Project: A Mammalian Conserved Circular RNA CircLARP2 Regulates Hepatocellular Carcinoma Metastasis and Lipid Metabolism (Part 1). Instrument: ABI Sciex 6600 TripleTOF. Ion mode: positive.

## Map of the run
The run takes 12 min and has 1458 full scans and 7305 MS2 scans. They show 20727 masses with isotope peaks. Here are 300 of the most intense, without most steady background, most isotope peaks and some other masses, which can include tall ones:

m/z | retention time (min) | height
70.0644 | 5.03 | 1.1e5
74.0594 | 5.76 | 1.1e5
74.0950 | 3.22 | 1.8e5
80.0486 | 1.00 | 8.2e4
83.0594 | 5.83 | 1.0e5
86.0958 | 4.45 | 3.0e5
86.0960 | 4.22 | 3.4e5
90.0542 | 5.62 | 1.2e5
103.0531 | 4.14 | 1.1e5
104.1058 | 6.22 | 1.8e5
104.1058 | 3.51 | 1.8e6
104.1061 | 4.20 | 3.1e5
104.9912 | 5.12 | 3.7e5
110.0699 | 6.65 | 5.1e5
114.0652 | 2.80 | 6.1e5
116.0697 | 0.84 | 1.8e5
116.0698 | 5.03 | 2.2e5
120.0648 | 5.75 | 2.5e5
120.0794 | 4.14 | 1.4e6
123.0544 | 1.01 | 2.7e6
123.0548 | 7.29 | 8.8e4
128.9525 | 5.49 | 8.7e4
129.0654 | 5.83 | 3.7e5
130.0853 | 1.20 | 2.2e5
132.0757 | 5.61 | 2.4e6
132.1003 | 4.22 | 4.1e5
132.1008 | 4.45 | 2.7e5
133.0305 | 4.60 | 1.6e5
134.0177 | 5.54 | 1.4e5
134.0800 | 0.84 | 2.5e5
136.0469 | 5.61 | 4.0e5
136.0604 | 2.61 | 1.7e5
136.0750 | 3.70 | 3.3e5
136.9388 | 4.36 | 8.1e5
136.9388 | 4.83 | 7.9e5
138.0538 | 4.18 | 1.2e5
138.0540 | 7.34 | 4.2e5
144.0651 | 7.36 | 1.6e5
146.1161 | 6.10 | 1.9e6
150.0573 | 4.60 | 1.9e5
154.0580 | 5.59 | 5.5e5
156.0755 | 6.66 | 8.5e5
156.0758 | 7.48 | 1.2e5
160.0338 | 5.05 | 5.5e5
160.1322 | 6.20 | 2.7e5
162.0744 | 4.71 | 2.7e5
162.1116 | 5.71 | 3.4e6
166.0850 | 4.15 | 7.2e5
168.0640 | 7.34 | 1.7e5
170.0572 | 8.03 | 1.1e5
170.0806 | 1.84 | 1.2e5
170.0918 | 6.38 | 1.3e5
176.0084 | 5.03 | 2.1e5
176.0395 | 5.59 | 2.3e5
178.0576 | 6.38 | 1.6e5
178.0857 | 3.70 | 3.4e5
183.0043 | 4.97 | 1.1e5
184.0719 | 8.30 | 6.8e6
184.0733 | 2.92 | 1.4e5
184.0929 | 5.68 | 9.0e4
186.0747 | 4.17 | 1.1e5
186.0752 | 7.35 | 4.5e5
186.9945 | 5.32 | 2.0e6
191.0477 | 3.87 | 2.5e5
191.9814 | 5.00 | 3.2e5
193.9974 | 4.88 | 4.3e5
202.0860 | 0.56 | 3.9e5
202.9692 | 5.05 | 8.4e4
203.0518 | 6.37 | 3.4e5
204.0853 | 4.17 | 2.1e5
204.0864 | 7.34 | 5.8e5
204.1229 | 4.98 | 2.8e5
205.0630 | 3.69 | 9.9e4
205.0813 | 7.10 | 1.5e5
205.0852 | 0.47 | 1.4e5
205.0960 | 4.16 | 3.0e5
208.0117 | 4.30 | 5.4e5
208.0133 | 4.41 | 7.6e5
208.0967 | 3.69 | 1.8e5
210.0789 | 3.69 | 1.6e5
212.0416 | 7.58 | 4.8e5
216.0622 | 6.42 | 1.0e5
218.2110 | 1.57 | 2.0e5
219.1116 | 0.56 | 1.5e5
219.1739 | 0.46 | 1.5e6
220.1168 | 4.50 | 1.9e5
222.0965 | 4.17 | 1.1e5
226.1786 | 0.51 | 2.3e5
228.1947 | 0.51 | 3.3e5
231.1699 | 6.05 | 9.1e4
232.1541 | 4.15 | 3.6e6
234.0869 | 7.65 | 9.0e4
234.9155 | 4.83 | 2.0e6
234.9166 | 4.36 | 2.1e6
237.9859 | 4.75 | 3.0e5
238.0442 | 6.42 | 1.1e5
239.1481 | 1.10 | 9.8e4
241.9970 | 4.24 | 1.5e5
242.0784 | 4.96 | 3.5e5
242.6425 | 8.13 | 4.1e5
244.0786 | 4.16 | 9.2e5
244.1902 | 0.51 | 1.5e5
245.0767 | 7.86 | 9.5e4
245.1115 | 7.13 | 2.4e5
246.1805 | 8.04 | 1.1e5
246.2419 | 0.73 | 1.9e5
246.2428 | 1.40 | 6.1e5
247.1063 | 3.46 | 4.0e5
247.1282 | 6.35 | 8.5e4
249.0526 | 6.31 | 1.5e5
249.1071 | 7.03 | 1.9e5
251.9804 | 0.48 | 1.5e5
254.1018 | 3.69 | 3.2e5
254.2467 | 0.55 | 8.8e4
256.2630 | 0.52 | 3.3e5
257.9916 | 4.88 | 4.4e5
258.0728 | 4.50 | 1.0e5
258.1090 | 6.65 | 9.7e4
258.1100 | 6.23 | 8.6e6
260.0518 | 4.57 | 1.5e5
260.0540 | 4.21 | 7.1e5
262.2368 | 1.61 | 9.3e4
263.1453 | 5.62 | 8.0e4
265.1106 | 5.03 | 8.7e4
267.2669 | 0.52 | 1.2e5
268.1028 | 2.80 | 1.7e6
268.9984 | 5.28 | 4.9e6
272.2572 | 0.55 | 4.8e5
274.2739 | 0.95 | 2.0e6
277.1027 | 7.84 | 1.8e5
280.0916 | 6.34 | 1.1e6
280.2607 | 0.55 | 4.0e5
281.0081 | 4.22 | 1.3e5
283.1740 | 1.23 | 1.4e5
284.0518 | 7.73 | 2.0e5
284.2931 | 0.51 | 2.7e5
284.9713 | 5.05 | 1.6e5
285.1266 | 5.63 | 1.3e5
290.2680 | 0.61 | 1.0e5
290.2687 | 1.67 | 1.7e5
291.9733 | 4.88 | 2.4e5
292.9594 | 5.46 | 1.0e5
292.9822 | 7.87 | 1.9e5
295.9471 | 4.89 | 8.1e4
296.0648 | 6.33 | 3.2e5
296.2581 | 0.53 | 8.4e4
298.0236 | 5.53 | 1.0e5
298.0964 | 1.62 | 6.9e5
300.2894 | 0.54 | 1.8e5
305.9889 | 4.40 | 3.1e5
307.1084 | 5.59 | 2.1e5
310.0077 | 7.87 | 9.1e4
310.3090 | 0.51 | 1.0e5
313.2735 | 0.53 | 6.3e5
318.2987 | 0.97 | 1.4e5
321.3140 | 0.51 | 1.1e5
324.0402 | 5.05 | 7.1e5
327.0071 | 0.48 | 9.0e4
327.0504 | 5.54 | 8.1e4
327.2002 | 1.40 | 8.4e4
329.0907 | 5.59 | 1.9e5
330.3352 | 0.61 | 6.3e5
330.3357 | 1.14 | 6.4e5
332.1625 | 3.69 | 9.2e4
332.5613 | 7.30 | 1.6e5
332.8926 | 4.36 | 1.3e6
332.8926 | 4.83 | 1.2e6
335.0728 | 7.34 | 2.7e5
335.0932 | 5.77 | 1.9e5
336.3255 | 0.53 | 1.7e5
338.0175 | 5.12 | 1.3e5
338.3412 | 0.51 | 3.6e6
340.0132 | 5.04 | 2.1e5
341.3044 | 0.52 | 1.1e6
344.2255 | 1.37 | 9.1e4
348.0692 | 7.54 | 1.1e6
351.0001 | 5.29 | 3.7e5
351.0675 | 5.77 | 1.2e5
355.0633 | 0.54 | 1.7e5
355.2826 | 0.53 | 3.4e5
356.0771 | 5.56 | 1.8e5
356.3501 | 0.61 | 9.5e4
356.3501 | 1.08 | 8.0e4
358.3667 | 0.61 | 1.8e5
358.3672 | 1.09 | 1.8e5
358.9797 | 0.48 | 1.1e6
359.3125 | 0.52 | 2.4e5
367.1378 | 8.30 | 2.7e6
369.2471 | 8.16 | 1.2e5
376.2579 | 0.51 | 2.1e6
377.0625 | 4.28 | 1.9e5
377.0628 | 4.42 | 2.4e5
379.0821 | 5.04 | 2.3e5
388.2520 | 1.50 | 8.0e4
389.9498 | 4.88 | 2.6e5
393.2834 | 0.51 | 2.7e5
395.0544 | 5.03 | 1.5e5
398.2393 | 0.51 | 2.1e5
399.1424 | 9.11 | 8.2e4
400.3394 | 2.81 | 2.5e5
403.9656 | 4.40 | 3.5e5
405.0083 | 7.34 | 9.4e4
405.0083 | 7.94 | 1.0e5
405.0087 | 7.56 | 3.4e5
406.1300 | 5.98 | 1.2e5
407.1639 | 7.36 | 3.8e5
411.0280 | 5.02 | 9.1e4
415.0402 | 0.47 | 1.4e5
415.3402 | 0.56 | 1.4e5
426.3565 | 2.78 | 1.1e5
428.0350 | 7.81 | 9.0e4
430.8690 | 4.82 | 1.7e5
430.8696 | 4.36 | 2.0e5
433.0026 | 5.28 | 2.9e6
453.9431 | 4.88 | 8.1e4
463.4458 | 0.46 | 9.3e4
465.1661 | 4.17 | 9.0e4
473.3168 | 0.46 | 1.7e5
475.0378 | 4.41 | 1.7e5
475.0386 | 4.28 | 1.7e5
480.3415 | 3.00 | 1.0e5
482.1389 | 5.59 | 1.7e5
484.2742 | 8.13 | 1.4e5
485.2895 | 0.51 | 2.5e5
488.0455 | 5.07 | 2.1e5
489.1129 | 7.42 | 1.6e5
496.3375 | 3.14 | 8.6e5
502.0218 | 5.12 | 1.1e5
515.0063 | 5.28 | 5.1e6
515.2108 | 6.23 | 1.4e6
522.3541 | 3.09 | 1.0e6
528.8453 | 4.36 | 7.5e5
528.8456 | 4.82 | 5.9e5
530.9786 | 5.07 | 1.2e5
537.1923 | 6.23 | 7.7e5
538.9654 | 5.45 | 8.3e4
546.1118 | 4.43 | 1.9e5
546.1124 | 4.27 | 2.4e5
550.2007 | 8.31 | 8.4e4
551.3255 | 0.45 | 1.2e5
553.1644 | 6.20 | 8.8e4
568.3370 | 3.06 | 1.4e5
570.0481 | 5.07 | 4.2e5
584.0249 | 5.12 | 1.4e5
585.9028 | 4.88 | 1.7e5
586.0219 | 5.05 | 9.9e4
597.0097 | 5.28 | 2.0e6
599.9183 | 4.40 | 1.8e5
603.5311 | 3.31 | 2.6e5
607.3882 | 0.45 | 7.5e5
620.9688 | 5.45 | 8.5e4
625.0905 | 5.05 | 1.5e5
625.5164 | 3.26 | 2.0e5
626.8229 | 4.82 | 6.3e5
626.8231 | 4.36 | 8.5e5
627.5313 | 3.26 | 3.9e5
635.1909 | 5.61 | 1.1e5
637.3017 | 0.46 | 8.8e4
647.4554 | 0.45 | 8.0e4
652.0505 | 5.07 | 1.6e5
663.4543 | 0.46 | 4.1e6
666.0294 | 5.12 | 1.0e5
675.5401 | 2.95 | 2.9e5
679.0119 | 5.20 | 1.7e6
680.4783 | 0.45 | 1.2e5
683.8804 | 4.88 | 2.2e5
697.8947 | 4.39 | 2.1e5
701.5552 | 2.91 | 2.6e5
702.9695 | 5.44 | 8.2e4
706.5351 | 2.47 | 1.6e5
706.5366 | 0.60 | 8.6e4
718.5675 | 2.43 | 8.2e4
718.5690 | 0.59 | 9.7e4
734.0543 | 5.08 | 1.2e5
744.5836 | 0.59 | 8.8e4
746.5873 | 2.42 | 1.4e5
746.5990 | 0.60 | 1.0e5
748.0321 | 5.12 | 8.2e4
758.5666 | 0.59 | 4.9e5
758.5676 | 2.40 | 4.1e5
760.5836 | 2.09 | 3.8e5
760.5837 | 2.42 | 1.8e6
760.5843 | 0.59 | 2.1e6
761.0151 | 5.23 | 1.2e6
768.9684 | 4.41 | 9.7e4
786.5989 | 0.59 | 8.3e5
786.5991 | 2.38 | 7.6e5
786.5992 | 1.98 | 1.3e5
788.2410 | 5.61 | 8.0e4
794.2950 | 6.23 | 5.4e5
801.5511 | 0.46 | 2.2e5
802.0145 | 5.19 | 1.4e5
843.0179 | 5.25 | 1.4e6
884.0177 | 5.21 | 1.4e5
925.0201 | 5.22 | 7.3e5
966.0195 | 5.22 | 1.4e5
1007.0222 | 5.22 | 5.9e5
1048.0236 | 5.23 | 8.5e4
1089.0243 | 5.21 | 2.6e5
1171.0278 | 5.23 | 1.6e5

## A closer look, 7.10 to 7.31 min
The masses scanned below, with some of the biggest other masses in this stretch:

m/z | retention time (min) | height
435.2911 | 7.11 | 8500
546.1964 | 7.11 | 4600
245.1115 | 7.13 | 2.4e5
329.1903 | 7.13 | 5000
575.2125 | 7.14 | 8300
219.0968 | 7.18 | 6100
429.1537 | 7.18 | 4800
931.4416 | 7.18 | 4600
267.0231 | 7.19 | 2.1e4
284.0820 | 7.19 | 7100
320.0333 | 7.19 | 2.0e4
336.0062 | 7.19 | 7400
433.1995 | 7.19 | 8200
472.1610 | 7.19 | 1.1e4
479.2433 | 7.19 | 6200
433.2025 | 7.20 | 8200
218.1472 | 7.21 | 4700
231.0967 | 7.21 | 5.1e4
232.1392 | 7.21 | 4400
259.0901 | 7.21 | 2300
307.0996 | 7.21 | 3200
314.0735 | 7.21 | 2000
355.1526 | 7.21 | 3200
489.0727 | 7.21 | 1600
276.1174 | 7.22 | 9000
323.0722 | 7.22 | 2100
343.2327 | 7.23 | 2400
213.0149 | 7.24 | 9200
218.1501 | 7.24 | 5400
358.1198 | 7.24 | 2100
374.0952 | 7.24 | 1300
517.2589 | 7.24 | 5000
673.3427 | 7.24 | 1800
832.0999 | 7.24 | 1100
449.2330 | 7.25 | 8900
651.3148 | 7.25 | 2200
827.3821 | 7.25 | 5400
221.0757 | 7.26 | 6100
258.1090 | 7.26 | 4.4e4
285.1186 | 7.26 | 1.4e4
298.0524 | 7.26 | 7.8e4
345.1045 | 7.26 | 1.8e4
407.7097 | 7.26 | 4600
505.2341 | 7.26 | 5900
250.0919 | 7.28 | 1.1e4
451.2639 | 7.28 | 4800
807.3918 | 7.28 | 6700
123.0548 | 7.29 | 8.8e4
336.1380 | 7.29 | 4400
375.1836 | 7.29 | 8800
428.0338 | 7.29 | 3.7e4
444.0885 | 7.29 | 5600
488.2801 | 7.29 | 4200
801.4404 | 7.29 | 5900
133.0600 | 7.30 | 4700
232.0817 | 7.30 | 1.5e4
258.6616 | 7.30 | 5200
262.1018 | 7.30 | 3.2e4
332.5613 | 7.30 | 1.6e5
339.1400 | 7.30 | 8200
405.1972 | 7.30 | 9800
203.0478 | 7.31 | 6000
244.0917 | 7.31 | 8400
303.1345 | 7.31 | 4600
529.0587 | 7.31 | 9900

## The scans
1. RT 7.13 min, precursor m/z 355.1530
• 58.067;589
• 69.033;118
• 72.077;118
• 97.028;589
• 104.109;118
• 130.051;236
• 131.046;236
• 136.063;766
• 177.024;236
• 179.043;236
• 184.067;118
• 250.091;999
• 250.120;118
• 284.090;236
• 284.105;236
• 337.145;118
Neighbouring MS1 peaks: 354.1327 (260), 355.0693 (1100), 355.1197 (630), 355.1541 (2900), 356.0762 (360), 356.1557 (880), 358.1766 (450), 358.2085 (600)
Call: Tentatively S-Adenosylmethioninamine, C[S+](CCCN)CC1OC(n2cnc3c(N)ncnc32)C(O)C1O (C14H23N6O3S, [M]+). Estimated probability 0.55.
Peak formulas, by exact mass: 69.033 C4H5O+; 97.028 C5H5O2+; 130.051 C5H8NO3+; 284.105 C12H18N3O3S+ (loss of C2H5N3); 337.145 C14H21N6O2S+ (loss of H2O)
Possible structures for C14H23N6O3S [M]+ (probability): 55% S-Adenosylmethioninamine, C[S+](CCCN)CC1OC(n2cnc3c(N)ncnc32)C(O)C1O; 45% not listed

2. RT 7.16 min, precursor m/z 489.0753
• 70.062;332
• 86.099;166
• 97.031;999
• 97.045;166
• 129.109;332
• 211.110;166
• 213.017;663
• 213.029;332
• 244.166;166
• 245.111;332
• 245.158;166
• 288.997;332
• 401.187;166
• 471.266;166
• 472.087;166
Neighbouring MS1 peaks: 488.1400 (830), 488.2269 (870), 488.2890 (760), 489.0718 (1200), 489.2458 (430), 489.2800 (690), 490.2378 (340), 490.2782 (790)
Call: Tentative composition C12H27O16P2+. This ion alone may not settle the call. The spectrum may be mixed.

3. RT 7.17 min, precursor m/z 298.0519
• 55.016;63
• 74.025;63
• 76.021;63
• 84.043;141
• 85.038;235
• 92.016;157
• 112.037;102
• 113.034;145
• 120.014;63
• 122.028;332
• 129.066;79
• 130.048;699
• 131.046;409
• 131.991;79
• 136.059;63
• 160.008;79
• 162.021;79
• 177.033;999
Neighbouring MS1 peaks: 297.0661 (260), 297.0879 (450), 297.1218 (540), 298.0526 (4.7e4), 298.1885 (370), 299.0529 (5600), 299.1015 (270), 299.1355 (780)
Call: [M+H]+ of C8H15N3O5S2; probably Cystinylglycine, NC(CSSCC(N)C(=O)NCC(=O)O)C(=O)O or a near isomer. Estimated probability 0.82. Class: Carboxylic acids and derivatives.
Peak formulas, by exact mass: 76.021 C2H6NS+; 84.043 C4H6NO+; 85.038 C3H5N2O+; 92.016 C2H6NOS+; 113.034 C4H5N2O2+; 122.028 C3H8NO2S+; 129.066 C5H9N2O2+; 136.059 C4H10NO4+; 162.021 C5H8NO3S+; 177.033 C5H9N2O3S+

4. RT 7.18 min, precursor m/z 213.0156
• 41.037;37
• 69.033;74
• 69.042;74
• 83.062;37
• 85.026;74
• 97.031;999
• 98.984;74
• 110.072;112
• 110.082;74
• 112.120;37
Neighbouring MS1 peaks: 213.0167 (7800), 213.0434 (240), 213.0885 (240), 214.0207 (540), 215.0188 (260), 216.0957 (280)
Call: Ion formula C5H10O7P+; adduct and structure open. Some main peaks are unassigned, so the spectrum may be mixed.

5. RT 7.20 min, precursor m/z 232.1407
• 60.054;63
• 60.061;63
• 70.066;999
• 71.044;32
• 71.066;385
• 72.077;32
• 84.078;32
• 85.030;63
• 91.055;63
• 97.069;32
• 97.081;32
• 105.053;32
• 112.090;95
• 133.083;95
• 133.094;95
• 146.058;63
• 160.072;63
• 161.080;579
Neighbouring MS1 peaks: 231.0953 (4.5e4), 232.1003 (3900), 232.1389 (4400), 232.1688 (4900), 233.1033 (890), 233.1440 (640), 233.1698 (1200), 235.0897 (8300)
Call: Small ions: 70.066 C4H8N+. Formula: undetermined. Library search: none. The spectrum may be mixed.

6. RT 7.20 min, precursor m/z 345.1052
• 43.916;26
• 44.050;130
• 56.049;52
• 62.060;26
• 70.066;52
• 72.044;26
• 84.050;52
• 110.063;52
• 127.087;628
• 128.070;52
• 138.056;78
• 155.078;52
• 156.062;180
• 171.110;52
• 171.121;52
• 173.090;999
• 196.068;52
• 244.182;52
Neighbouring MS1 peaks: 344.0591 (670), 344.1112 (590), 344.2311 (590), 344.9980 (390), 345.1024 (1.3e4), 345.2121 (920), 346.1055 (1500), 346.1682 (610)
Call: Ion C10H22N2O9P+, likely [M+H]+ of C10H21N2O9P; structure open. Some main peaks are unassigned, so the spectrum may be mixed.

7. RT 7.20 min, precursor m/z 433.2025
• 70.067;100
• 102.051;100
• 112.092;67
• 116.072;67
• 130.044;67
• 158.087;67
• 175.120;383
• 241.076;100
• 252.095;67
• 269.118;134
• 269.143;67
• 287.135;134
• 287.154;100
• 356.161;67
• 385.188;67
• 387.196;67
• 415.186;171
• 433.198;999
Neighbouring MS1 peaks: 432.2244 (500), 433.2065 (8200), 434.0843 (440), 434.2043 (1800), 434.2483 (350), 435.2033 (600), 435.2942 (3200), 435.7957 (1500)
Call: Losses from the precursor: CH2O2 to 387.196. Formula: undetermined. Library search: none.

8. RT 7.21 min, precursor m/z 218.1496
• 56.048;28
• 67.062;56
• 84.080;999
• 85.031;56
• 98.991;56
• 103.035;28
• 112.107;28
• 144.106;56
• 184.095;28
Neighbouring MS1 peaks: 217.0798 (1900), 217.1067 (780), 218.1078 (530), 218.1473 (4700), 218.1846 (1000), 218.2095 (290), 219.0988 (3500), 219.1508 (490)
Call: Tentative composition C9H20N3O3+. Estimated probability 0.73. Class: Carboxylic acids and derivatives.
Peak formulas, by exact mass: 84.080 C5H10N+

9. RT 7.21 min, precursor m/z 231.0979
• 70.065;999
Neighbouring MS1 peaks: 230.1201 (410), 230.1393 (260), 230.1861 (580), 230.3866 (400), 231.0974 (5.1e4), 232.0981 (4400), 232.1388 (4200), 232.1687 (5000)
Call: Tentative composition C9H15N2O5+. This scan alone may not settle the call. Estimated probability 0.73.
Peak formulas, by exact mass: 70.065 C4H8N+

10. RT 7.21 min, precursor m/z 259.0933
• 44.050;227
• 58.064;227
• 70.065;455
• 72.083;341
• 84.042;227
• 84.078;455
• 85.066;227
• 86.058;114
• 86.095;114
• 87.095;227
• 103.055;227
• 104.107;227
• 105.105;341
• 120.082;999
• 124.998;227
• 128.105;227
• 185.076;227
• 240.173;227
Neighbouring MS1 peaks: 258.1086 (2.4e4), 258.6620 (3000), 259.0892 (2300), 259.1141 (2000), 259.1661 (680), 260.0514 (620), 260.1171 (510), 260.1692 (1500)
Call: Tentative composition C10H15N2O6+. This ion alone may not settle the call.

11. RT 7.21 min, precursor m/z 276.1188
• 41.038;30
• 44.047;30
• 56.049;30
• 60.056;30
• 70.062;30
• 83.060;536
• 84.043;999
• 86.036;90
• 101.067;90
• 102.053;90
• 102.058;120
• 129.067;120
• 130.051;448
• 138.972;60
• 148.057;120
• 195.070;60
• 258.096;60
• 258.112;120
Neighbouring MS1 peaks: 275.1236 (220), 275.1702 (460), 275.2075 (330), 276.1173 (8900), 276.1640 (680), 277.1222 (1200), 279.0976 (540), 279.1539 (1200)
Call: Tentatively gamma-Glutamylglutamine, NC(=O)CCC(NC(=O)CCC(N)C(=O)O)C(=O)O or a related isomer (C10H17N3O6, [M+H]+). Estimated probability 0.57. Class: Carboxylic acids and derivatives.
Peak formulas, by exact mass: 83.060 C4H7N2+; 84.043 C4H6NO+; 130.051 C5H8NO3+
Possible structures for C10H17N3O6 [M+H]+ (probability): 14% gamma-Glutamylglutamine, NC(=O)CCC(NC(=O)CCC(N)C(=O)O)C(=O)O; 14% Gln-Glu, NC(=O)CCC(N)C(=O)NC(CCC(=O)O)C(=O)O; 3% Glu-Gln, NC(=O)CCC(NC(=O)C(N)CCC(=O)O)C(=O)O; 69% not listed

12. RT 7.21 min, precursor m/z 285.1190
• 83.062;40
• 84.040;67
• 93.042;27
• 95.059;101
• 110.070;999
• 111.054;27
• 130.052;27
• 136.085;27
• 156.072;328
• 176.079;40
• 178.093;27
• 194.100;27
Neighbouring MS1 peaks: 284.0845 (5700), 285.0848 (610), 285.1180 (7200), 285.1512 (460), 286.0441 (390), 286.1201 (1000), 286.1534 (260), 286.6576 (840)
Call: Ion C11H17N4O5+, likely [M+H]+ of C11H16N4O5; structure open. Estimated probability 0.97. Class: Carboxylic acids and derivatives.
Peak formulas, by exact mass: 95.059 C5H7N2+; 110.070 C5H8N3+
Possible structures for C11H16N4O5 [M+H]+ (probability): 23% Glutamylhistidine, NC(CCC(=O)O)C(=O)NC(Cc1c[nH]cn1)C(=O)O; 77% not listed

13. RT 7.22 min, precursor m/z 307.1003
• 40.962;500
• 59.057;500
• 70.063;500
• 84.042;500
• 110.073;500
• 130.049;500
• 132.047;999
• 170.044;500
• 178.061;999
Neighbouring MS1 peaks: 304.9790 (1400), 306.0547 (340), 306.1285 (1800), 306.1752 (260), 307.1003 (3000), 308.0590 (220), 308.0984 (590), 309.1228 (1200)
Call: Ion C11H16N4NaO5+, likely [M+Na]+ of C11H16N4O5; structure open. This ion alone may not settle the call. Estimated probability 0.93.
Peak formulas, by exact mass: 84.042 C2H7NNaO+; 130.049 C5H8NO3+; 170.044 C7H8NO4+; 178.061 C8H8N3O2+

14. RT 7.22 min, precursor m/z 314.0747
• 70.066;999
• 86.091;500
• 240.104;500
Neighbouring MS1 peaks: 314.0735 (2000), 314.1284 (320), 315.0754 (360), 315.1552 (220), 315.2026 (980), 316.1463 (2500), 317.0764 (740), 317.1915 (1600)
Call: Appears at about the same time as scan 11, and together they fit one molecule, C10H17N3O6, as [M+H]+ there and [M+K]+ here. So this ion is probably C10H17KN3O6+.
Peak formulas, by exact mass: 70.066 C4H8N+

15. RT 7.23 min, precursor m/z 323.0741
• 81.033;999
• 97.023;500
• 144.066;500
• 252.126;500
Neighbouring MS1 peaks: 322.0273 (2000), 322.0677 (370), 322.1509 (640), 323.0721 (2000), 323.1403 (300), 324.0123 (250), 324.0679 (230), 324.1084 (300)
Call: Elutes with scan 13, and together they fit one molecule, C11H16N4O5, as [M+Na]+ there and [M+K]+ here. So this ion is probably C11H16KN4O5+.
Peak formulas, by exact mass: 81.033 C5H5O+; 144.066 C6H10NO3+

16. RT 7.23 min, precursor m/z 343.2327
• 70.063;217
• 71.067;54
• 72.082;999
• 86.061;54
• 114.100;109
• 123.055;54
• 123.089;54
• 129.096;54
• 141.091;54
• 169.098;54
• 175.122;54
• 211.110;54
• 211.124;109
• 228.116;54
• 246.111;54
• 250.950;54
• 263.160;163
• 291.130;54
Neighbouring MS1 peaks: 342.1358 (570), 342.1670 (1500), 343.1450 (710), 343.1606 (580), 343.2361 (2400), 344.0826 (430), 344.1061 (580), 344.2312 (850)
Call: Small ions: 86.061 C4H8NO+, 72.082 C4H10N+. Formula: undetermined. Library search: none.

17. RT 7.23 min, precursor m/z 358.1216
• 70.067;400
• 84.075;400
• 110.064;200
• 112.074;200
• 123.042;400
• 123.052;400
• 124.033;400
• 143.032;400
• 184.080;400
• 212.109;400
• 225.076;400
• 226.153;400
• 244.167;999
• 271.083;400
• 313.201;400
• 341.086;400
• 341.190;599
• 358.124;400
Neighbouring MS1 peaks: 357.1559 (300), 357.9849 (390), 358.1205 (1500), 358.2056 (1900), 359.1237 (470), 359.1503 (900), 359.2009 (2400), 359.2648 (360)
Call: Tentative composition C12H21N3NaO8+. This ion alone may not settle the call. The spectrum may be mixed.

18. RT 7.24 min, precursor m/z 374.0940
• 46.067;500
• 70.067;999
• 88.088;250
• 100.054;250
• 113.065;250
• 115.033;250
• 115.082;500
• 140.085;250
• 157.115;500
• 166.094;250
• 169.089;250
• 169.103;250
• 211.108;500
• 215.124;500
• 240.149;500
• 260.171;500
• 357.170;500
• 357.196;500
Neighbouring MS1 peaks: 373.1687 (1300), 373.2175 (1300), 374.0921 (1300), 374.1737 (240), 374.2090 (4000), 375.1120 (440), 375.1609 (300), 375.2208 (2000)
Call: Tentative composition C12H21KN3O8+. This ion alone may not settle the call. Some main peaks are unassigned, so the spectrum may be mixed. The spectrum may be mixed.

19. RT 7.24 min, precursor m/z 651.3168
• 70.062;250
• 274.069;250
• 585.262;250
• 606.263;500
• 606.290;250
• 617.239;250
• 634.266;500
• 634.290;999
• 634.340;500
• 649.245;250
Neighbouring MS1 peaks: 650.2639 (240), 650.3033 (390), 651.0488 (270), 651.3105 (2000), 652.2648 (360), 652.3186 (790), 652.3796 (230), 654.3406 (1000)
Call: Losses from the precursor: NH3 to 634.290, C2H7N to 606.263. Formula: undetermined. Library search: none.

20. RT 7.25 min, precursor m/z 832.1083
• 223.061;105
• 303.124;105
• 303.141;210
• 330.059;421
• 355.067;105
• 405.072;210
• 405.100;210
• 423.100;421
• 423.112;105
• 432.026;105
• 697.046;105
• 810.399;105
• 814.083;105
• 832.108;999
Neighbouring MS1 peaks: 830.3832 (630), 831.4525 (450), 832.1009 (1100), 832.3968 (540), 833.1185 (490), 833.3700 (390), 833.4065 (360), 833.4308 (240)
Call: Tentatively Acetyl-CoA, CC(=O)SCCNC(=O)CCNC(=O)C(O)C(C)(C)COP(=O)(O)OP(=O)(O)OCC1OC(n2cnc3c(N)ncnc32)C(O)C1OP(=O)(O)O (C23H38N7O17P3S, [M+Na]+). This scan alone may not settle the call. Estimated probability 0.68. The spectrum may be mixed.
Possible structures for C23H38N7O17P3S [M+Na]+ (probability): 68% Acetyl-CoA, CC(=O)SCCNC(=O)CCNC(=O)C(O)C(C)(C)COP(=O)(O)OP(=O)(O)OCC1OC(n2cnc3c(N)ncnc32)C(O)C1OP(=O)(O)O; 32% not listed

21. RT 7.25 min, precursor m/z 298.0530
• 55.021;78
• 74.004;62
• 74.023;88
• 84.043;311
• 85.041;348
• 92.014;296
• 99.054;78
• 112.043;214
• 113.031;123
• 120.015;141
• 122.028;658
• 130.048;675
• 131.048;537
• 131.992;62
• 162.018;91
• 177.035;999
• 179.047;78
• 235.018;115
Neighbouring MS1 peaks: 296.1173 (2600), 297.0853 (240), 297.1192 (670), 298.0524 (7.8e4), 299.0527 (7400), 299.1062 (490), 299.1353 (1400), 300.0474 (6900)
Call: Ion formula C8H16N3O5S2+; adduct and structure open. Estimated probability 1.00.
Peak formulas, by exact mass: 74.023 C2H4NO2+; 84.043 C4H6NO+; 85.041 C3H5N2O+; 99.054 C4H7N2O+; 122.028 C3H8NO2S+; 179.047 C5H11N2O3S+; 235.018 C7H11N2O3S2+ (loss of CH5NO2)

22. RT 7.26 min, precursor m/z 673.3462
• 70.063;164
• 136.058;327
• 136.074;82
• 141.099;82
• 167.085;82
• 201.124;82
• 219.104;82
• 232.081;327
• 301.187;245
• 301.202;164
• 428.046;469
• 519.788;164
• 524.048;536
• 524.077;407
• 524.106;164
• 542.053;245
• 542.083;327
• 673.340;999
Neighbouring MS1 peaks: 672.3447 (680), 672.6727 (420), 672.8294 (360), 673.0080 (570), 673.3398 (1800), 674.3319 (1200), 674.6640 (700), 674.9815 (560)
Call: Formula: undetermined. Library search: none. The spectrum may be mixed.

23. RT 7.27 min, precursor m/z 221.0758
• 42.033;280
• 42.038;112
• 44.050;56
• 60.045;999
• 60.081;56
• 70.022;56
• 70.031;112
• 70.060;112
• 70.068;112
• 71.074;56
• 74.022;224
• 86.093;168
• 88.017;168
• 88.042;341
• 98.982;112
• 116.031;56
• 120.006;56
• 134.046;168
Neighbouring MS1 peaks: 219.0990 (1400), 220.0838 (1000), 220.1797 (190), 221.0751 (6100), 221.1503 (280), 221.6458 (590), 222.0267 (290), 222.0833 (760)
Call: Small ions: 60.081 C3H10N+, 60.045 C2H6NO+, 44.050 C2H6N+, 42.033 C2H4N+. Formula: undetermined. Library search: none.

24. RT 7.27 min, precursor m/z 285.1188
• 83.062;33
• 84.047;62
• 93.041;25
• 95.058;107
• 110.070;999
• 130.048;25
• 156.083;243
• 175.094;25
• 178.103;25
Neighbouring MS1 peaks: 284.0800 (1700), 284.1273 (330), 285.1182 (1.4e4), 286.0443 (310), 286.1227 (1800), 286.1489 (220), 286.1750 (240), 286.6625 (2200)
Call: Ion C11H17N4O5+, likely [M+H]+ of C11H16N4O5; structure open. Estimated probability 0.95. Class: Carboxylic acids and derivatives.
Peak formulas, by exact mass: 110.070 C5H8N3+
Possible structures for C11H16N4O5 [M+H]+ (probability): 22% Glutamylhistidine, NC(CCC(=O)O)C(=O)NC(Cc1c[nH]cn1)C(=O)O; 78% not listed

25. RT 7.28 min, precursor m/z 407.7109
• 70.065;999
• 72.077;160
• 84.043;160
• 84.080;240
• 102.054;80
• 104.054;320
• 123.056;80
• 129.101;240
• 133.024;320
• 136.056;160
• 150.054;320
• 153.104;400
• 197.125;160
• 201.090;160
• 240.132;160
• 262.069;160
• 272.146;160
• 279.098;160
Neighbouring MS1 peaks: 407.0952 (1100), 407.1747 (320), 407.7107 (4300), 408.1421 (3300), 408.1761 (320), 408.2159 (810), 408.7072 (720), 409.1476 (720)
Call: Small ions: 102.054 C4H8NO2+, 84.080 C5H10N+, 70.065 C4H8N+. Formula: undetermined. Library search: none. The spectrum may be mixed.

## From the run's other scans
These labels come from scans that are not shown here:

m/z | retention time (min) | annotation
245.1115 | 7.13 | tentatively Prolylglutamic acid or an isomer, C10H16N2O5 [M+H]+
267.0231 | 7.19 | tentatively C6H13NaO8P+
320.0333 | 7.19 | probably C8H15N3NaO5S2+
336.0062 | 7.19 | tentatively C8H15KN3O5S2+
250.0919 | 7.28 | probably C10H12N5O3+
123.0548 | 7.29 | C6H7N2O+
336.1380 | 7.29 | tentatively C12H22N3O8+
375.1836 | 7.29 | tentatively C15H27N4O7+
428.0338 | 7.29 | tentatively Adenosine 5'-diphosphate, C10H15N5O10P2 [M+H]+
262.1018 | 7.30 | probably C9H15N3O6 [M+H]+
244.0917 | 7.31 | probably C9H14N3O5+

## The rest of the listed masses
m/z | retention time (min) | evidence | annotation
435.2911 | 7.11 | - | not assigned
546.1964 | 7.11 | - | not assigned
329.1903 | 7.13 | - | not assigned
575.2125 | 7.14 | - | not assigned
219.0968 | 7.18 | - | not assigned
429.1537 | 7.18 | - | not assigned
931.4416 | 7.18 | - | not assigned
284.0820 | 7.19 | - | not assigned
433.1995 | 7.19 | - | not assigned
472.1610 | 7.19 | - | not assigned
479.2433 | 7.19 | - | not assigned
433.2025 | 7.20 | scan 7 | not assigned
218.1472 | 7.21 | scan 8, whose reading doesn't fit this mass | not assigned
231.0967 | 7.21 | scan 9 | tentatively C9H15N2O5+
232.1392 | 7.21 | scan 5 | not assigned
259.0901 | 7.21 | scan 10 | tentatively C10H15N2O6+
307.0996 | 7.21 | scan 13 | probably C11H16N4O5 [M+Na]+
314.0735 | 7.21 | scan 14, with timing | probably [M+K]+ of the molecule that gives 276.1174 (tentatively gamma-Glutamylglutamine or an isomer)
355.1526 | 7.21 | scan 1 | tentatively S-Adenosylmethioninamine, C14H23N6O3S [M]+
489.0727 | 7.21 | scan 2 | tentatively C12H27O16P2+ (the spectrum may be mixed)
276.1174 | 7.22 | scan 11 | tentatively gamma-Glutamylglutamine or an isomer, C10H17N3O6 [M+H]+
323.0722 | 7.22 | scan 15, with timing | probably [M+K]+ of the molecule that gives 307.0996 (C11H16N4O5)
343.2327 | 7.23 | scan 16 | not assigned
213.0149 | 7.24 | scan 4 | probably C5H10O7P+ (the spectrum may be mixed)
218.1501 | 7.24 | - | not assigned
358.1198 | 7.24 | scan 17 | tentatively C12H21N3NaO8+ (the spectrum may be mixed)
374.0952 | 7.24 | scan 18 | tentatively C12H21KN3O8+ (the spectrum may be mixed)
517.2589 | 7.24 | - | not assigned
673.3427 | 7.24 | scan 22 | not assigned
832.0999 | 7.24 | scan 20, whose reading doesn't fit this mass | not assigned
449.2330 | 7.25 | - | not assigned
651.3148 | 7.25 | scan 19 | not assigned
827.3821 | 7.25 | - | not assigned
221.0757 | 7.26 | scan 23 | not assigned
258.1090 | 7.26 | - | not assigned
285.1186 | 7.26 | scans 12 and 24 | probably C11H16N4O5 [M+H]+
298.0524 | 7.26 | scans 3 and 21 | likely Cystinylglycine or an isomer, C8H15N3O5S2 [M+H]+
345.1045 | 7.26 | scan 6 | probably C10H21N2O9P [M+H]+ (the spectrum may be mixed)
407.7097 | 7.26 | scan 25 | not assigned
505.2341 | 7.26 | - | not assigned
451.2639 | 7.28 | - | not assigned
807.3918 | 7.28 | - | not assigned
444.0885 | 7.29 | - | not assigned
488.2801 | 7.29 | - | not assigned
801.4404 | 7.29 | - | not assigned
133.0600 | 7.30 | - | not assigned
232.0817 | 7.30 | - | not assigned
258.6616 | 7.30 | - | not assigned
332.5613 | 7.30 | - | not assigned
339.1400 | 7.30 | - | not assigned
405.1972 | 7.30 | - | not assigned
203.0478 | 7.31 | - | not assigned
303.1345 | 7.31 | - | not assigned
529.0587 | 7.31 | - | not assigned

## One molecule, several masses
- At 7.21 min, 2 masses probably come from one molecule, C11H16N4O5: 307.0996 [M+Na]+ and 323.0722 [M+K]+.
- At 7.22 min, 2 masses probably come from one molecule, tentatively gamma-Glutamylglutamine or an isomer (C10H17N3O6): 276.1174 [M+H]+ and 314.0735 [M+K]+.